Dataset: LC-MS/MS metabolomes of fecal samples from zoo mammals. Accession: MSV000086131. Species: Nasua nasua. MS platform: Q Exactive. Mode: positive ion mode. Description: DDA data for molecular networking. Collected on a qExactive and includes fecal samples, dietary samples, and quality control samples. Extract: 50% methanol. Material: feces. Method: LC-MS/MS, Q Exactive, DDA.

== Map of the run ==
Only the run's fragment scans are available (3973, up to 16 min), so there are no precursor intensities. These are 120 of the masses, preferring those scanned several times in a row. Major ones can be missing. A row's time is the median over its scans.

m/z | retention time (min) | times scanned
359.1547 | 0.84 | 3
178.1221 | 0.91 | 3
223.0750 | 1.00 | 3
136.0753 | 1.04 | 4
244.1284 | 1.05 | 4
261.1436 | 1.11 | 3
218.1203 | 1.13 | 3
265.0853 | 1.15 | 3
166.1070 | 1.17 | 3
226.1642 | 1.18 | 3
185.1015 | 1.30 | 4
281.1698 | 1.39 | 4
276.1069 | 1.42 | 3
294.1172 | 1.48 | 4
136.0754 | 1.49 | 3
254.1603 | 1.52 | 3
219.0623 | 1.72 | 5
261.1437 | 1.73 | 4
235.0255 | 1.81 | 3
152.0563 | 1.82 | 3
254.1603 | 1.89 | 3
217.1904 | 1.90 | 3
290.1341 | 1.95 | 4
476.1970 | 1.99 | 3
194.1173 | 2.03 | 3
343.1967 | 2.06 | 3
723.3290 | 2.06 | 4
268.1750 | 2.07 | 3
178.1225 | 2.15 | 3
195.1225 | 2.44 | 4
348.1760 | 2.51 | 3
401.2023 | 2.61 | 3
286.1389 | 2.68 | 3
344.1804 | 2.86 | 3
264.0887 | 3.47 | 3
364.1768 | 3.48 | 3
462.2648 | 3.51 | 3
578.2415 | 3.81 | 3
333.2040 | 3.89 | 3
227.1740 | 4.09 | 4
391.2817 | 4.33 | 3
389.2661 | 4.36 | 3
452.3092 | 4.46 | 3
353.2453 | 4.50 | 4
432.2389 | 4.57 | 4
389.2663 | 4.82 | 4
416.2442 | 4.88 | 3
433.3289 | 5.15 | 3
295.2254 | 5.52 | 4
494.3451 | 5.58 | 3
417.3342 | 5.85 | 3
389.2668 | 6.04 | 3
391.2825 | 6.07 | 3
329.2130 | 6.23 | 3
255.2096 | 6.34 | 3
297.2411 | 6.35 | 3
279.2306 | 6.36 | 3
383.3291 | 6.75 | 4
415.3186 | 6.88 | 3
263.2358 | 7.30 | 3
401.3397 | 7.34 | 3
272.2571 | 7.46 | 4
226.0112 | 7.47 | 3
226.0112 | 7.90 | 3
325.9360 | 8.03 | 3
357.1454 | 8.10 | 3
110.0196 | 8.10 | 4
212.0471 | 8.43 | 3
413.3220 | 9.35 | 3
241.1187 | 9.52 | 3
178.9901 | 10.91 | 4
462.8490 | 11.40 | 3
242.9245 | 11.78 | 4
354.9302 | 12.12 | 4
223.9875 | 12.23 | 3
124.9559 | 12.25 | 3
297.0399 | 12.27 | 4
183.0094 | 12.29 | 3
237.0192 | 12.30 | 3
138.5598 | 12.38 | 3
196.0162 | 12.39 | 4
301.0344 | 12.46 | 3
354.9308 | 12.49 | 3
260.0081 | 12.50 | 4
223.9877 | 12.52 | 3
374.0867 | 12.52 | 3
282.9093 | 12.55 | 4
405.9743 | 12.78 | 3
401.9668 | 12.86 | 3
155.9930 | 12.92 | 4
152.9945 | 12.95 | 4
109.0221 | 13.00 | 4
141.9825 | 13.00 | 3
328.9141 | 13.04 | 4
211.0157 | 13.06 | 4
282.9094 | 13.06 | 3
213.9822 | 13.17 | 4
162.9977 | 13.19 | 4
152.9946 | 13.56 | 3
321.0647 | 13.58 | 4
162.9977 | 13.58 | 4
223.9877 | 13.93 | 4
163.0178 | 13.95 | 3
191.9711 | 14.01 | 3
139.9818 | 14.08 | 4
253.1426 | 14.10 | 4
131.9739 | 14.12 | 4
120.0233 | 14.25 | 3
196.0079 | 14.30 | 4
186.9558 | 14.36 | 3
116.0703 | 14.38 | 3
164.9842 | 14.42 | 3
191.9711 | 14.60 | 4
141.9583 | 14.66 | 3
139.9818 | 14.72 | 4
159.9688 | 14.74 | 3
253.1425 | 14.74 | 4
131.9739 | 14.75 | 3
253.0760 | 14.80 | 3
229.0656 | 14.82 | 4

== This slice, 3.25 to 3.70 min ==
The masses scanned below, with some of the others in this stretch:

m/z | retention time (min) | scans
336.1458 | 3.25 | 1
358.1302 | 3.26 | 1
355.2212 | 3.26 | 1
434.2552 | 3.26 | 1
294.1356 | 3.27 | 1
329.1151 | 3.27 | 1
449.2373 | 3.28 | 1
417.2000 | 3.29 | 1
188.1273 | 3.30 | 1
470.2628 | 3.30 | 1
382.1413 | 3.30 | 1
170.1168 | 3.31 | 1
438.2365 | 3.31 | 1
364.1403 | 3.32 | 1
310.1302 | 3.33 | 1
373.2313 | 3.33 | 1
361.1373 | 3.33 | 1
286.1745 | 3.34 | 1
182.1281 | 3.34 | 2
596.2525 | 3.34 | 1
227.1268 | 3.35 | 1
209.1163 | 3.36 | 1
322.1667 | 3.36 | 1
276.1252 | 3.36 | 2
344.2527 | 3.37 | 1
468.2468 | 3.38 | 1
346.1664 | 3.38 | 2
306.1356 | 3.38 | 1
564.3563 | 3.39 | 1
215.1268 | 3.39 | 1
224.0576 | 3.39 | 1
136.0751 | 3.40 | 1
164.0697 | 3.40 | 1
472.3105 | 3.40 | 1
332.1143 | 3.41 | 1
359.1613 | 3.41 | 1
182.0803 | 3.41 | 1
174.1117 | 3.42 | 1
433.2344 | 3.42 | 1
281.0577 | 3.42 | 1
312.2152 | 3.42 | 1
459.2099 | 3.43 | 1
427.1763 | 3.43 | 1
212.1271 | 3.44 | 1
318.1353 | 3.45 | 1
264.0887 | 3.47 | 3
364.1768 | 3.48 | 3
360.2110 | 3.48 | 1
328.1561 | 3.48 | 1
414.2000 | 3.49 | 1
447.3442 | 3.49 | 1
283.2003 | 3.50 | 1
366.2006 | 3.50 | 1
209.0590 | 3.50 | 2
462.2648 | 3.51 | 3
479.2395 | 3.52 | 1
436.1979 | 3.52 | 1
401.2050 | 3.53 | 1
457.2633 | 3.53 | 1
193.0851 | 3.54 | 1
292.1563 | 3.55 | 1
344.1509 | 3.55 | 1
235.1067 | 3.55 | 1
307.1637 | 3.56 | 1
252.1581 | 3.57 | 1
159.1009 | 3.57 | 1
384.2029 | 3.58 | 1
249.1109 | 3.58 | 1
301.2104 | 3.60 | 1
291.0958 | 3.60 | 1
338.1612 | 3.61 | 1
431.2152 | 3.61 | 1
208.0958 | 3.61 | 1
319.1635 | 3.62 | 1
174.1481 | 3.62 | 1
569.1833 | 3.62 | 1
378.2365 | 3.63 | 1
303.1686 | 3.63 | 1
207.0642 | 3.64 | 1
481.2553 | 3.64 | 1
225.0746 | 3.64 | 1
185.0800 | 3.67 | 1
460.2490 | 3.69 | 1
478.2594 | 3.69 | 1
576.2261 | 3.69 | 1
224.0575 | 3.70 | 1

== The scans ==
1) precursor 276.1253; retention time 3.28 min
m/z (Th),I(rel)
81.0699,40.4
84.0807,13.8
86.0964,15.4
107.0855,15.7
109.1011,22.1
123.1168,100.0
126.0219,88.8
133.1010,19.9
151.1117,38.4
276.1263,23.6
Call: Tentatively the lipid FA 10:1;O amide of taurine (C12H23NO5S, [M+H-H2O]+). Confidence 0.51.

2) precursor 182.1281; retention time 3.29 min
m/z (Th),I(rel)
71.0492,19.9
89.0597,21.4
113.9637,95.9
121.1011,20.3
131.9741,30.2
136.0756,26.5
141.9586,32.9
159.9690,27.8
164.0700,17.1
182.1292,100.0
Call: Tentative composition C9H16N3O+. May be an in-source fragment. Much of the strong signal is not assigned to this ion.

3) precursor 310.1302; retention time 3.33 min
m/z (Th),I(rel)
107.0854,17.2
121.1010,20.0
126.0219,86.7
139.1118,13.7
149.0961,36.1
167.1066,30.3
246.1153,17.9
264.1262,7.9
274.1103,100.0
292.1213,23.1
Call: Peaks explained: 274.1103 C12H20NO4S+, 167.1066 C10H15O2+, 149.0961 C10H13O+, 126.0219 C2H8NO3S+. Likely formula C12H23NO6S ([M+H]+, ion C12H24NO6S+). Confidence 0.97. Class: Fatty Acyls.
Possible structures for C12H23NO6S [M+H]+ (probability):
  O=C(O)CCCCCCCCC(=O)NCCS(=O)(=O)O (in silico), p=0.22
  not listed, p=0.78

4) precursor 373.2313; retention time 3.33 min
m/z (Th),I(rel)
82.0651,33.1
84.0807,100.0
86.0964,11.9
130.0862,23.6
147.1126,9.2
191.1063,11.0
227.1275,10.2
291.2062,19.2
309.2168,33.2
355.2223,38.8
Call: Peaks explained: 355.2223 C18H31N2O5+, 309.2168 C17H29N2O3+, 84.0807 C5H10N+, 82.0651 C5H8N+. Likely formula C18H32N2O6 ([M+H]+, ion C18H33N2O6+). Confidence 0.94. Class: Carboxylic acids and derivatives.

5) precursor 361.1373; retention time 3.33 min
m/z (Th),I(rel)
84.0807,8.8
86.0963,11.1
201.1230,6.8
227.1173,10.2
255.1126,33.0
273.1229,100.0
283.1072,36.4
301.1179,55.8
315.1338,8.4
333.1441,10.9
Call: Likely formula C18H20N2O6 ([M+H]+, ion C18H21N2O6+). Confidence 0.94.
Possible structures for C18H20N2O6 [M+H]+ (probability):
  CC1=C(CCC(=O)O)C(=Cc2[nH]c(C=O)c(C)c2CCC(=O)O)NC1=O (in silico), p=0.09
  Cc1c(-c2[nH]c(C=O)c(CCC(=O)O)c2C)[nH]c(C=O)c1CCC(=O)O (in silico), p=0.03
  Cc1c(C=O)[nH]c(-c2[nH]c(C=O)c(C)c2CCC(=O)O)c1CCC(=O)O (in silico), p=0.03
  not listed, p=0.85

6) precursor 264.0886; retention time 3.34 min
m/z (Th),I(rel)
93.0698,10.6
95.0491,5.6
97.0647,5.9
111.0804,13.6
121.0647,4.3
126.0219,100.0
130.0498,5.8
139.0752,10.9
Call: Assigned ions: 139.0752 C8H11O2+, 126.0219 C2H8NO3S+, 111.0804 C7H11O+, 93.0698 C7H9+. Tentatively the lipid FA 8:2;O amide of taurine (C10H17NO5S, [M+H]+). Confidence 0.56.

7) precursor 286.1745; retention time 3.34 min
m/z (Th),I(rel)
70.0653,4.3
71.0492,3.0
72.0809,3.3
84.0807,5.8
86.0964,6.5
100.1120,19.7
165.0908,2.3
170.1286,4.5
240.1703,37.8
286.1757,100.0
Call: Peaks explained: 240.1703 C12H22N3O2+, 100.1120 C6H14N+, 86.0964 C5H12N+. Tentative composition C13H24N3O4+. Confidence 0.61.

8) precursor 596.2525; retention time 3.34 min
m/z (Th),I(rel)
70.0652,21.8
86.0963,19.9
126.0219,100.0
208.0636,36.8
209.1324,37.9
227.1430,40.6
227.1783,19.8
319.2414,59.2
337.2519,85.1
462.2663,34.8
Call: Assigned ions: 337.2519 C24H33O+, 319.2414 C24H31+, 126.0219 C2H8NO3S+. Likely formula C26H45NO10S2 ([M+H]+, ion C26H46NO10S2+). Confidence 0.94. Class: Steroids and steroid derivatives.
Possible structures for C26H45NO10S2 [M+H]+ (probability):
  CC(CCC(=O)NCCS(=O)(=O)O)C1CCC2C3C(OS(=O)(=O)O)CC4CC(O)CCC4(C)C3CC(O)C12C, p=0.10
  3-Sulfocholyltaurine, CC(CCC(=O)NCCS(=O)(=O)O)C1CCC2C3C(O)CC4CC(OS(=O)(=O)O)CCC4(C)C3CC(O)C12C, p=0.07
  not listed, p=0.83

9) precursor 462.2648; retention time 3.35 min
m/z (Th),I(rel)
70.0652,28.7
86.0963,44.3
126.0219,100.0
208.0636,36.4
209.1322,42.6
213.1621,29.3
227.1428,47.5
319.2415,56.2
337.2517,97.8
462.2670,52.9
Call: Assigned ions: 337.2517 C24H33O+, 126.0219 C2H8NO3S+. Tentative composition C26H40NO4S+. Confidence 0.64.

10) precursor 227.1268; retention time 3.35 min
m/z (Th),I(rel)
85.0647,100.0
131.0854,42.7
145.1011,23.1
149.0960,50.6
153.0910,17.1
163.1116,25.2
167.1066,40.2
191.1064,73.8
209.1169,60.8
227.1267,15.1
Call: Fragment formulas: 209.1169 C12H17O3+, 191.1064 C12H15O2+, 167.1066 C10H15O2+, 149.0960 C10H13O+, 131.0854 C10H11+, 85.0647 C5H9O+. C12H18O4, [M+H]+: 12-hydroxyjasmonic acid or an isomer (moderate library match). O=C(O)CC1CCC(=O)C1CC=CCCO. Class: Lipids and lipid-like molecules > Fatty Acyls.

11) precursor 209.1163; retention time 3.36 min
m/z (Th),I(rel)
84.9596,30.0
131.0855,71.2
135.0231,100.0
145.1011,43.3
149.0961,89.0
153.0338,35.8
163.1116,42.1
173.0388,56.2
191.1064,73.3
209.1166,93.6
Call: Comes out with scan 10, and the two masses fit one molecule, C12H18O4, as [M+H]+ there and [M+H-H2O]+ here. So this ion is probably C12H17O3+.

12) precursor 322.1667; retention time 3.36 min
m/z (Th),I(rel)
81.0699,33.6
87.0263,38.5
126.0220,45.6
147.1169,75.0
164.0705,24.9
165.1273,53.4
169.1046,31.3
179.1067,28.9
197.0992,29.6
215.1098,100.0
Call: Peaks explained: 215.1098 C11H19O2S+, 165.1273 C11H17O+, 147.1169 C11H15+. Likely formula C14H27NO5S ([M+H]+, ion C14H28NO5S+). Confidence 0.91. Class: Carboxylic acids and derivatives.

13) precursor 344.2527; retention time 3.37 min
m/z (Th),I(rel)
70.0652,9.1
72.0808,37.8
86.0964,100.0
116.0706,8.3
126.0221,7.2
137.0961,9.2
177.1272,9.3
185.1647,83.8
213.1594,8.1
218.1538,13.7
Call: Assigned ions: 218.1538 C14H20NO+, 185.1647 C10H21N2O+, 86.0964 C5H12N+, 72.0808 C4H10N+. Likely formula C17H33N3O4 ([M+H]+, ion C17H34N3O4+). Confidence 0.94. Class: Polypeptides.
Possible structures for C17H33N3O4 [M+H]+ (probability):
  Val-Ile-Ile, CCC(C)C(NC(=O)C(NC(=O)C(N)C(C)C)C(C)CC)C(=O)O, p=0.06
  Val-Ile-Leu, CCC(C)C(NC(=O)C(N)C(C)C)C(=O)NC(CC(C)C)C(=O)O, p=0.04
  Val-Leu-Ile, CCC(C)C(NC(=O)C(CC(C)C)NC(=O)C(N)C(C)C)C(=O)O, p=0.03
  not listed, p=0.87

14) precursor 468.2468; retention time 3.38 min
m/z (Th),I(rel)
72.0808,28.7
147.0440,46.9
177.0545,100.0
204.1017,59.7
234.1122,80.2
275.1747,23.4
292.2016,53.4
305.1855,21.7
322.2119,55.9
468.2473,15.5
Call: Assigned product ions: 322.2119 C17H28N3O3+, 234.1122 C13H16NO3+, 204.1017 C12H14NO2+, 177.0545 C10H9O3+. Likely formula C26H33N3O5 ([M+H]+, ion C26H34N3O5+). Confidence 0.96.
Possible structures for C26H33N3O5 [M+H]+ (probability):
  COc1cc(C=CC(=O)NCCCN(CCCCN)C(=O)C=Cc2ccc(O)cc2)ccc1O, p=0.22
  COc1cc(C=CC(=O)N(CCCCN)CCCNC(=O)C=Cc2ccc(O)cc2)ccc1O, p=0.21
  COc1cc(C=CC(=O)N(CCCN)CCCCNC(=O)C=Cc2ccc(O)cc2)ccc1O, p=0.05
  COc1cc(C=CC(=O)NCCCCNCCCNC(=O)C=Cc2ccc(O)cc2)ccc1O, p=0.03
  not listed, p=0.49

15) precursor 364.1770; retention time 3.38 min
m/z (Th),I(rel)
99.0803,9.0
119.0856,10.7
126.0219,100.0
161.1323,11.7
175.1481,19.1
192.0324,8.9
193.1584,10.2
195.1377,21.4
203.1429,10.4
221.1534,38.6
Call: Tentative composition C16H30NO6S+. This ion alone may not settle the call. Confidence 0.75.

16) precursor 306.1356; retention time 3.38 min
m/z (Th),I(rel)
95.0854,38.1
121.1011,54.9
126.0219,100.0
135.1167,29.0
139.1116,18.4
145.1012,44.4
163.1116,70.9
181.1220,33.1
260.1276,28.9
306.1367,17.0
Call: Assigned ions: 163.1116 C11H15O+, 126.0219 C2H8NO3S+, 121.1011 C9H13+. Likely formula C13H23NO5S ([M+H]+, ion C13H24NO5S+). Confidence 0.75.

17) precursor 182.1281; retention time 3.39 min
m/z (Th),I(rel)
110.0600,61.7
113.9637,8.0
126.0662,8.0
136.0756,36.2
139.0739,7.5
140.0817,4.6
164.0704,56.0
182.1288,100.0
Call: Tentative composition C9H16N3O+. May be an in-source fragment. Confidence 0.65.

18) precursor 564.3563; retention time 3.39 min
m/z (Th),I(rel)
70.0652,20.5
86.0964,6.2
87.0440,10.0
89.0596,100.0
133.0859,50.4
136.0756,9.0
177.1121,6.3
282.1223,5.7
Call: Assigned product ions: 133.0859 C6H13O3+, 89.0596 C4H9O2+. Composition C24H54NO13+; not identified further. Confidence 1.00. Class: Organooxygen compounds.

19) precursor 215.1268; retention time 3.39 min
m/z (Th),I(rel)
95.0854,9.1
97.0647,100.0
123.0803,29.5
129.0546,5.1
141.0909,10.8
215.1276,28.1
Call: Assigned ions: 141.0909 C8H13O2+, 123.0803 C8H11O+, 97.0647 C6H9O+, 95.0854 C7H11+. Likely formula C11H18O4 ([M+H]+, ion C11H19O4+). Confidence 0.73.

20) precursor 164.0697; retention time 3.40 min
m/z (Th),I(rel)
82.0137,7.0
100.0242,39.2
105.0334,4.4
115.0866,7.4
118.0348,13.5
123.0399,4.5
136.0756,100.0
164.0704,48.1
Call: Composition C9H10NO2+; not identified further. This ion alone may not settle the call. Confidence 0.98.

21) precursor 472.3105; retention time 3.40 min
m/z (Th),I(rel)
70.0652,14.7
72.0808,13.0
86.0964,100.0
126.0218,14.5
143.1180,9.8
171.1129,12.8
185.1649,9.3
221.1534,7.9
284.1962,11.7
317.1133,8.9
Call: Peaks explained: 284.1962 C14H26N3O3+, 171.1129 C8H15N2O2+, 143.1180 C7H15N2O+, 86.0964 C5H12N+, 72.0808 C4H10N+, 70.0652 C4H8N+. Likely formula C22H41N5O6 ([M+H]+, ion C22H42N5O6+). Confidence 0.92.

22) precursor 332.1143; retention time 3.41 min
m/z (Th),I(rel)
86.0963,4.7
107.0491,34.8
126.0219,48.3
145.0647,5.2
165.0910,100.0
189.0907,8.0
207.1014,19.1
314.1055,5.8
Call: Fragment formulas: 165.0910 C10H13O2+, 126.0219 C2H8NO3S+. Likely formula C14H21NO6S ([M+H]+, ion C14H22NO6S+). Confidence 0.96. Class: Fatty Acyls.
Possible structures for C14H21NO6S [M+H]+ (probability):
  CC(=O)CCCc1ccc(CCC(=O)NCCS(=O)(=O)O)o1 (in silico), p=0.19
  not listed, p=0.81

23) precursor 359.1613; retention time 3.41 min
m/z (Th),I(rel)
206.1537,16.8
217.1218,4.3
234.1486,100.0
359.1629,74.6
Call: Peaks explained: 234.1486 C14H20NO2+, 217.1218 C14H17O2+, 206.1537 C13H20NO+. Tentative composition C16H27N2O5S+. Confidence 0.74.

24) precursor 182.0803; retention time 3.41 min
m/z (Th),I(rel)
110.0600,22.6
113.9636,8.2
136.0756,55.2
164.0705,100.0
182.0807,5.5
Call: Assigned ions: 164.0705 C9H10NO2+, 136.0756 C8H10NO+, 110.0600 C6H8NO+. Composition C9H12NO3+; not identified further. Confidence 1.00.

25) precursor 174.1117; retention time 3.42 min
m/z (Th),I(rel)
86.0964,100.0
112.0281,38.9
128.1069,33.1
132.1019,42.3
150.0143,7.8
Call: Peaks explained: 132.1019 C6H14NO2+, 128.1069 C7H14NO+, 86.0964 C5H12N+. [M+H]+ of C8H15NO3; a weak lead is N-acetyl-l-leucine, CC(=O)NC(CC(C)C)C(=O)O or something close to it. Confidence 0.58. Class: Carboxylic acids and derivatives.

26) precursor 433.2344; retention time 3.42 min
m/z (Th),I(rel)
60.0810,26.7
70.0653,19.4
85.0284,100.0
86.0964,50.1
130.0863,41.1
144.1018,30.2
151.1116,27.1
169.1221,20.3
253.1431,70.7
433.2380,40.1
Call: Formula candidates: C20H37N2O6S+ 0.50. Under C20H37N2O6S+: assigned product ions: 253.1431 C14H21O4+, 85.0284 C4H5O2+.

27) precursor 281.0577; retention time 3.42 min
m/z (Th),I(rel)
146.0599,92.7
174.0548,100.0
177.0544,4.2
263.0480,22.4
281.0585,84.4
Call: Assigned ions: 263.0480 C12H11N2O3S+, 177.0544 C10H9O3+, 174.0548 C10H8NO2+, 146.0599 C9H8NO+. Likely formula C12H12N2O4S ([M+H]+, ion C12H13N2O4S+). Confidence 0.92.
Possible structures for C12H12N2O4S [M+H]+ (probability):
  2-(quinoline-2-carbonylamino)ethanesulfonic acid, O=C(NCCS(=O)(=O)O)c1ccc2ccccc2n1, p=0.47
  not listed, p=0.53

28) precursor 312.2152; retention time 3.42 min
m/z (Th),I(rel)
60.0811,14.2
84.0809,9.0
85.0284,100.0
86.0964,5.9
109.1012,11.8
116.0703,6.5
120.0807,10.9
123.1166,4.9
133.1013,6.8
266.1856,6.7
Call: Assigned ions: 109.1012 C8H13+, 85.0284 C4H5O2+, 60.0811 C3H10N+. Lipid: CAR 10:2 (C17H29NO4, [M+H]+).

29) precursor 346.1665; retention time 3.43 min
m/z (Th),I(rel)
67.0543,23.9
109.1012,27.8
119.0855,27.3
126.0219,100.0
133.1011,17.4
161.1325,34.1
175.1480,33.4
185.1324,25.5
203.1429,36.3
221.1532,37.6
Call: Tentatively the lipid FA 14:3;O amide of taurine (C16H27NO5S, [M+H]+). Confidence 0.57.

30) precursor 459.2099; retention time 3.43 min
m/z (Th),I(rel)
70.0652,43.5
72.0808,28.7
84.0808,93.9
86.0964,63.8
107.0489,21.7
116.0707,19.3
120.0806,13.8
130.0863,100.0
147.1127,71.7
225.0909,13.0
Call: Formula candidates: C24H31N2O7+ 0.43. Low-mass fragments fit 147.1127 C6H15N2O2+, 130.0863 C6H12NO2+, 86.0964 C5H12N+, 84.0808 C5H10N+, 70.0652 C4H8N+.

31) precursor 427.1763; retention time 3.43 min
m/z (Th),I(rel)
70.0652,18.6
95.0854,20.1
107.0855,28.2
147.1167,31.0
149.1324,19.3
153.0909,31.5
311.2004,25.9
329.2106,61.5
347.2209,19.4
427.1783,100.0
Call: Losses from the precursor: SO3 to 347.2209. Low-mass fragments fit 149.1324 C11H17+, 147.1167 C11H15+, 107.0855 C8H11+, 95.0854 C7H11+, 70.0652 C4H8N+.

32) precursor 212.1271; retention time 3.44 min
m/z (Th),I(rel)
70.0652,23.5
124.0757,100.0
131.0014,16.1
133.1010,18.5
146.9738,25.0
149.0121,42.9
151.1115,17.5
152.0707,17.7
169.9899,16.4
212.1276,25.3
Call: Composition C11H18NO3+; not identified further. Confidence 0.99.

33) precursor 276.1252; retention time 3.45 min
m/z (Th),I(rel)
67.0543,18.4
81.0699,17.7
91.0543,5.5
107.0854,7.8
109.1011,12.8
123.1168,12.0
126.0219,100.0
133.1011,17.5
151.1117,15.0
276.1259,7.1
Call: Assigned ions: 133.1011 C10H13+, 126.0219 C2H8NO3S+, 81.0699 C6H9+, 67.0543 C5H7+. Tentatively the lipid FA 10:1;O amide of taurine (C12H23NO5S, [M+H-H2O]+). Confidence 0.54.

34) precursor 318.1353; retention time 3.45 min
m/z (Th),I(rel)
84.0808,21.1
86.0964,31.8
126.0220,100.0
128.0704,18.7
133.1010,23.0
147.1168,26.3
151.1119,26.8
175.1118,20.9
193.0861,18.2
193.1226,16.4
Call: Assigned product ions: 126.0220 C2H8NO3S+, 86.0964 C5H12N+. Tentative composition C14H24NO5S+. Confidence 0.80.

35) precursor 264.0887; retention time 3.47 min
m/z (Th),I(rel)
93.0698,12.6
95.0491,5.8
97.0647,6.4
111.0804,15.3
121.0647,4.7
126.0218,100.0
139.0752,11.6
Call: Fragment formulas: 126.0218 C2H8NO3S+, 111.0804 C7H11O+. Tentatively the lipid FA 8:2;O amide of taurine (C10H17NO5S, [M+H]+). Confidence 0.56.

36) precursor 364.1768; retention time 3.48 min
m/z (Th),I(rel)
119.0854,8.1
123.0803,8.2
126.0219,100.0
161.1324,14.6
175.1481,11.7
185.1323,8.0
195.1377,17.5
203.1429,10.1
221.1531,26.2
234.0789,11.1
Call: Tentatively the lipid FA 14:2;O2 amide of taurine (C16H29NO6S, [M+H]+). A better scan would help confirm this. Confidence 0.63.

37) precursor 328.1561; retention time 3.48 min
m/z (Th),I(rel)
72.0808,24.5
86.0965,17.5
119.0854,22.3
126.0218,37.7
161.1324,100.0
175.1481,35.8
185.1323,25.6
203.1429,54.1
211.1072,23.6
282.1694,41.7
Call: Tentative composition C16H26NO4S+. Confidence 0.79.

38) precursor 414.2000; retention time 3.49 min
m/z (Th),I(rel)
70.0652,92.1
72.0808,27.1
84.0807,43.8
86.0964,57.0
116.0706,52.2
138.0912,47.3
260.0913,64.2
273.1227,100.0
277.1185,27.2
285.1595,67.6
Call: Formula candidates: C22H28N3O5+ 0.60. Top candidate: [M+H]+ of C22H27N3O5. Losses from the precursor: C5H7NO3 to 285.1595. Low-mass fragments fit 138.0912 C8H12NO+, 116.0706 C5H10NO2+, 86.0964 C5H12N+, 84.0807 C5H10N+, 70.0652 C4H8N+.

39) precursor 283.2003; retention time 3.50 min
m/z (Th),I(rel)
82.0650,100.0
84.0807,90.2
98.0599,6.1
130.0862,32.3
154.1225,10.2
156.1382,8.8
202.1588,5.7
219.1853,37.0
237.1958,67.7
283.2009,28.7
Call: Fragment formulas: 237.1958 C14H25N2O+, 84.0807 C5H10N+, 82.0650 C5H8N+. Composition C15H27N2O3+; not identified further. Confidence 0.96. Class: Carboxylic acids and derivatives.

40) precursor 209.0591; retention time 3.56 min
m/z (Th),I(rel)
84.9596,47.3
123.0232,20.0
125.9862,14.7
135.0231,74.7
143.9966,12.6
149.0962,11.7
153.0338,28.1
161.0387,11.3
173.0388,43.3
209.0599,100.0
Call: Losses from the precursor: 2 H2O to 173.0388.

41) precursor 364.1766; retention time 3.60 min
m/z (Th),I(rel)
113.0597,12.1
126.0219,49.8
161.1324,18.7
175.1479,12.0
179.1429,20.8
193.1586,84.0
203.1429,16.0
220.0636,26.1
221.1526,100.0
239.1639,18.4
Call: Fragments: 221.1526 C14H21O2+, 193.1586 C13H21O+, 126.0219 C2H8NO3S+. Likely formula C16H29NO6S ([M+H]+, ion C16H30NO6S+). Confidence 0.89. Class: Fatty Acyls.
Possible structures for C16H29NO6S [M+H]+ (probability):
  CCCCCC(=O)CCC(=O)CCCCC(=O)NCCS(=O)(=O)O (in silico), p=0.15
  CCCCCC(=O)CCCC(=O)CCCC(=O)NCCS(=O)(=O)O (in silico), p=0.03
  not listed, p=0.82

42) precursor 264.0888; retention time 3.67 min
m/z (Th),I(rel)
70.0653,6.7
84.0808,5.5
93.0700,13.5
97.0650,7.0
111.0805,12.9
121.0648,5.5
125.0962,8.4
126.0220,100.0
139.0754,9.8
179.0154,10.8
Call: Assigned ions: 126.0220 C2H8NO3S+, 93.0700 C7H9+. Tentatively the lipid FA 8:2;O amide of taurine (C10H17NO5S, [M+H]+). Confidence 0.54.

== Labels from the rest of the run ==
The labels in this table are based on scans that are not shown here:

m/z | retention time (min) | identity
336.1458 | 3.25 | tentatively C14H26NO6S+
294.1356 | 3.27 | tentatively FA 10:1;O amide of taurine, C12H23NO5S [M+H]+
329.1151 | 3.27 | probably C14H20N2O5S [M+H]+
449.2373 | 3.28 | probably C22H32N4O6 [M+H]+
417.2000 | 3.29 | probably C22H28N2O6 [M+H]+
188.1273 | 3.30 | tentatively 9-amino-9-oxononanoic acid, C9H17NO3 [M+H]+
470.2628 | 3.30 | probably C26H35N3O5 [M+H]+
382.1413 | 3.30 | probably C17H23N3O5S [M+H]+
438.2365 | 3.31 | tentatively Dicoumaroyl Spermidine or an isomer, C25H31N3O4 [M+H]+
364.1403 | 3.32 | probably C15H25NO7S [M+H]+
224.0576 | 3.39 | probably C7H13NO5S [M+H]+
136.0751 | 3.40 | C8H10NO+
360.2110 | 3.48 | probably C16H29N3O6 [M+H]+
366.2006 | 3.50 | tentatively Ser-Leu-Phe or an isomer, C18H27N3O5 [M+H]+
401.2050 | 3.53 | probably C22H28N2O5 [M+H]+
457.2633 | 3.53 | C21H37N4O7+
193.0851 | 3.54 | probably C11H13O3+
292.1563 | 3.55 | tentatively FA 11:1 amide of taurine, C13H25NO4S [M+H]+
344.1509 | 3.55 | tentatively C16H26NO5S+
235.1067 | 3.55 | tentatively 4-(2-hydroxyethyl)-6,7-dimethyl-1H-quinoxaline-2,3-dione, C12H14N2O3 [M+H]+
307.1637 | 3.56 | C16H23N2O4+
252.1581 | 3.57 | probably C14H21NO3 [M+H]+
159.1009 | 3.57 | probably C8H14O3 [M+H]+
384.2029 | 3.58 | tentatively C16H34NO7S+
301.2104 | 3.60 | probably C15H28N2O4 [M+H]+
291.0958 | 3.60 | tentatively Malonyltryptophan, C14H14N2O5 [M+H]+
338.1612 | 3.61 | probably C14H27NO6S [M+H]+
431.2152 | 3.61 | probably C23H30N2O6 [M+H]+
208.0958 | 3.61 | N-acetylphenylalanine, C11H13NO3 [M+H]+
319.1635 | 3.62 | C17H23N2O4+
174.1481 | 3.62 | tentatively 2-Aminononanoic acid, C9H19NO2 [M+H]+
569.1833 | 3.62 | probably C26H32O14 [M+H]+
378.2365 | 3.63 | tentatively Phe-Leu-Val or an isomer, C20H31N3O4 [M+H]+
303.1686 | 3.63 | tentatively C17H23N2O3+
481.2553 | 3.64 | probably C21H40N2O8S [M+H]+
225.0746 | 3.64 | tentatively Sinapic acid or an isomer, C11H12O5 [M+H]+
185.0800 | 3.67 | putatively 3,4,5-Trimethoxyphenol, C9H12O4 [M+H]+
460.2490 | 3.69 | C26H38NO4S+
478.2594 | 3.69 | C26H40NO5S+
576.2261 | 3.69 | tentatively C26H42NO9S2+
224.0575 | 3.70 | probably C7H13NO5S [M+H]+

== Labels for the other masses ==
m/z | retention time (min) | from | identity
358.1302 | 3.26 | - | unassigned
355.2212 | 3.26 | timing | probably [M+H-H2O]+ of the molecule that gives 373.2313 (C18H32N2O6)
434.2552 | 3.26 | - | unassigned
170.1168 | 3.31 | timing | probably [M+H-H2O]+ of the molecule that gives 188.1273 (tentatively 9-amino-9-oxononanoic acid)
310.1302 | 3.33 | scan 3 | probably C12H23NO6S [M+H]+
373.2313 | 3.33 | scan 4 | probably C18H32N2O6 [M+H]+
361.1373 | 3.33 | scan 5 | probably C18H20N2O6 [M+H]+
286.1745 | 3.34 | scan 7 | tentatively C13H24N3O4+
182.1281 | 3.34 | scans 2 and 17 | tentatively C9H16N3O+ (the spectrum may be mixed)
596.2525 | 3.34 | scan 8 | probably C26H45NO10S2 [M+H]+
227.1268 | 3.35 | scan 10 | tentatively 12-hydroxyjasmonic acid or an isomer, C12H18O4 [M+H]+
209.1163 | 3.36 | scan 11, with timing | probably [M+H-H2O]+ of the molecule that gives 227.1268 (tentatively 12-hydroxyjasmonic acid or an isomer)
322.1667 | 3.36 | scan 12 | probably C14H27NO5S [M+H]+
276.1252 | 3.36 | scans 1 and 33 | tentatively FA 10:1;O amide of taurine, C12H23NO5S [M+H-H2O]+
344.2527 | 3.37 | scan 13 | probably C17H33N3O4 [M+H]+
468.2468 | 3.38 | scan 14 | probably C26H33N3O5 [M+H]+
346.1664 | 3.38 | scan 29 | tentatively FA 14:3;O amide of taurine, C16H27NO5S [M+H]+
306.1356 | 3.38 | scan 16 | probably C13H23NO5S [M+H]+
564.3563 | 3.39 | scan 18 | C24H54NO13+
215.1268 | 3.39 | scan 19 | probably C11H18O4 [M+H]+
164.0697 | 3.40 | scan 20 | probably C9H10NO2+
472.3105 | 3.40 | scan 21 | probably C22H41N5O6 [M+H]+
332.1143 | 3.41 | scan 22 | probably C14H21NO6S [M+H]+
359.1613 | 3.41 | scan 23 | tentatively C16H27N2O5S+
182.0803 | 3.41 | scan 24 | C9H12NO3+
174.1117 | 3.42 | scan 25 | tentatively N-acetyl-l-leucine or an isomer, C8H15NO3 [M+H]+
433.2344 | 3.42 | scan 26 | unassigned
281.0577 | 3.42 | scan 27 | probably C12H12N2O4S [M+H]+
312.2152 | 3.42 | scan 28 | CAR 10:2, C17H29NO4 [M+H]+
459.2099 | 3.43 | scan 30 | unassigned
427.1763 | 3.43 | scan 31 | unassigned
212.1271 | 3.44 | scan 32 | C11H18NO3+
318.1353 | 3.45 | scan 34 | tentatively C14H24NO5S+
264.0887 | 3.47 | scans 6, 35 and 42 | tentatively FA 8:2;O amide of taurine, C10H17NO5S [M+H]+
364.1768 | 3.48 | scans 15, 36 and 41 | tentatively FA 14:2;O2 amide of taurine, C16H29NO6S [M+H]+
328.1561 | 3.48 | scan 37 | tentatively C16H26NO4S+
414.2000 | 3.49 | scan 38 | unassigned
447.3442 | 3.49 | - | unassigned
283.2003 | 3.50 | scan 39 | C15H27N2O3+
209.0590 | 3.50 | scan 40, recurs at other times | unassigned (perhaps background, or a peak's tail)
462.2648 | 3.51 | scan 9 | tentatively C26H40NO4S+
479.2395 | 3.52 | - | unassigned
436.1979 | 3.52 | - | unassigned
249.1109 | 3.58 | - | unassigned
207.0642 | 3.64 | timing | probably [M+H-H2O]+ of the molecule that gives 225.0746 (tentatively Sinapic acid or an isomer)

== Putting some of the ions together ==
- At 3.30 min, 2 masses probably come from one molecule, tentatively 9-amino-9-oxononanoic acid (C9H17NO3): 188.1273 [M+H]+ and 170.1168 [M+H-H2O]+.
- At 3.33 min, 2 masses probably come from one molecule, C18H32N2O6: 373.2313 [M+H]+ and 355.2212 [M+H-H2O]+.
- At 3.35 min, 2 masses probably come from one molecule, tentatively 12-hydroxyjasmonic acid or an isomer (C12H18O4): 227.1268 [M+H]+ and 209.1163 [M+H-H2O]+.
- At 3.64 min, 2 masses probably come from one molecule, tentatively Sinapic acid or an isomer (C11H12O5): 225.0746 [M+H]+ and 207.0642 [M+H-H2O]+.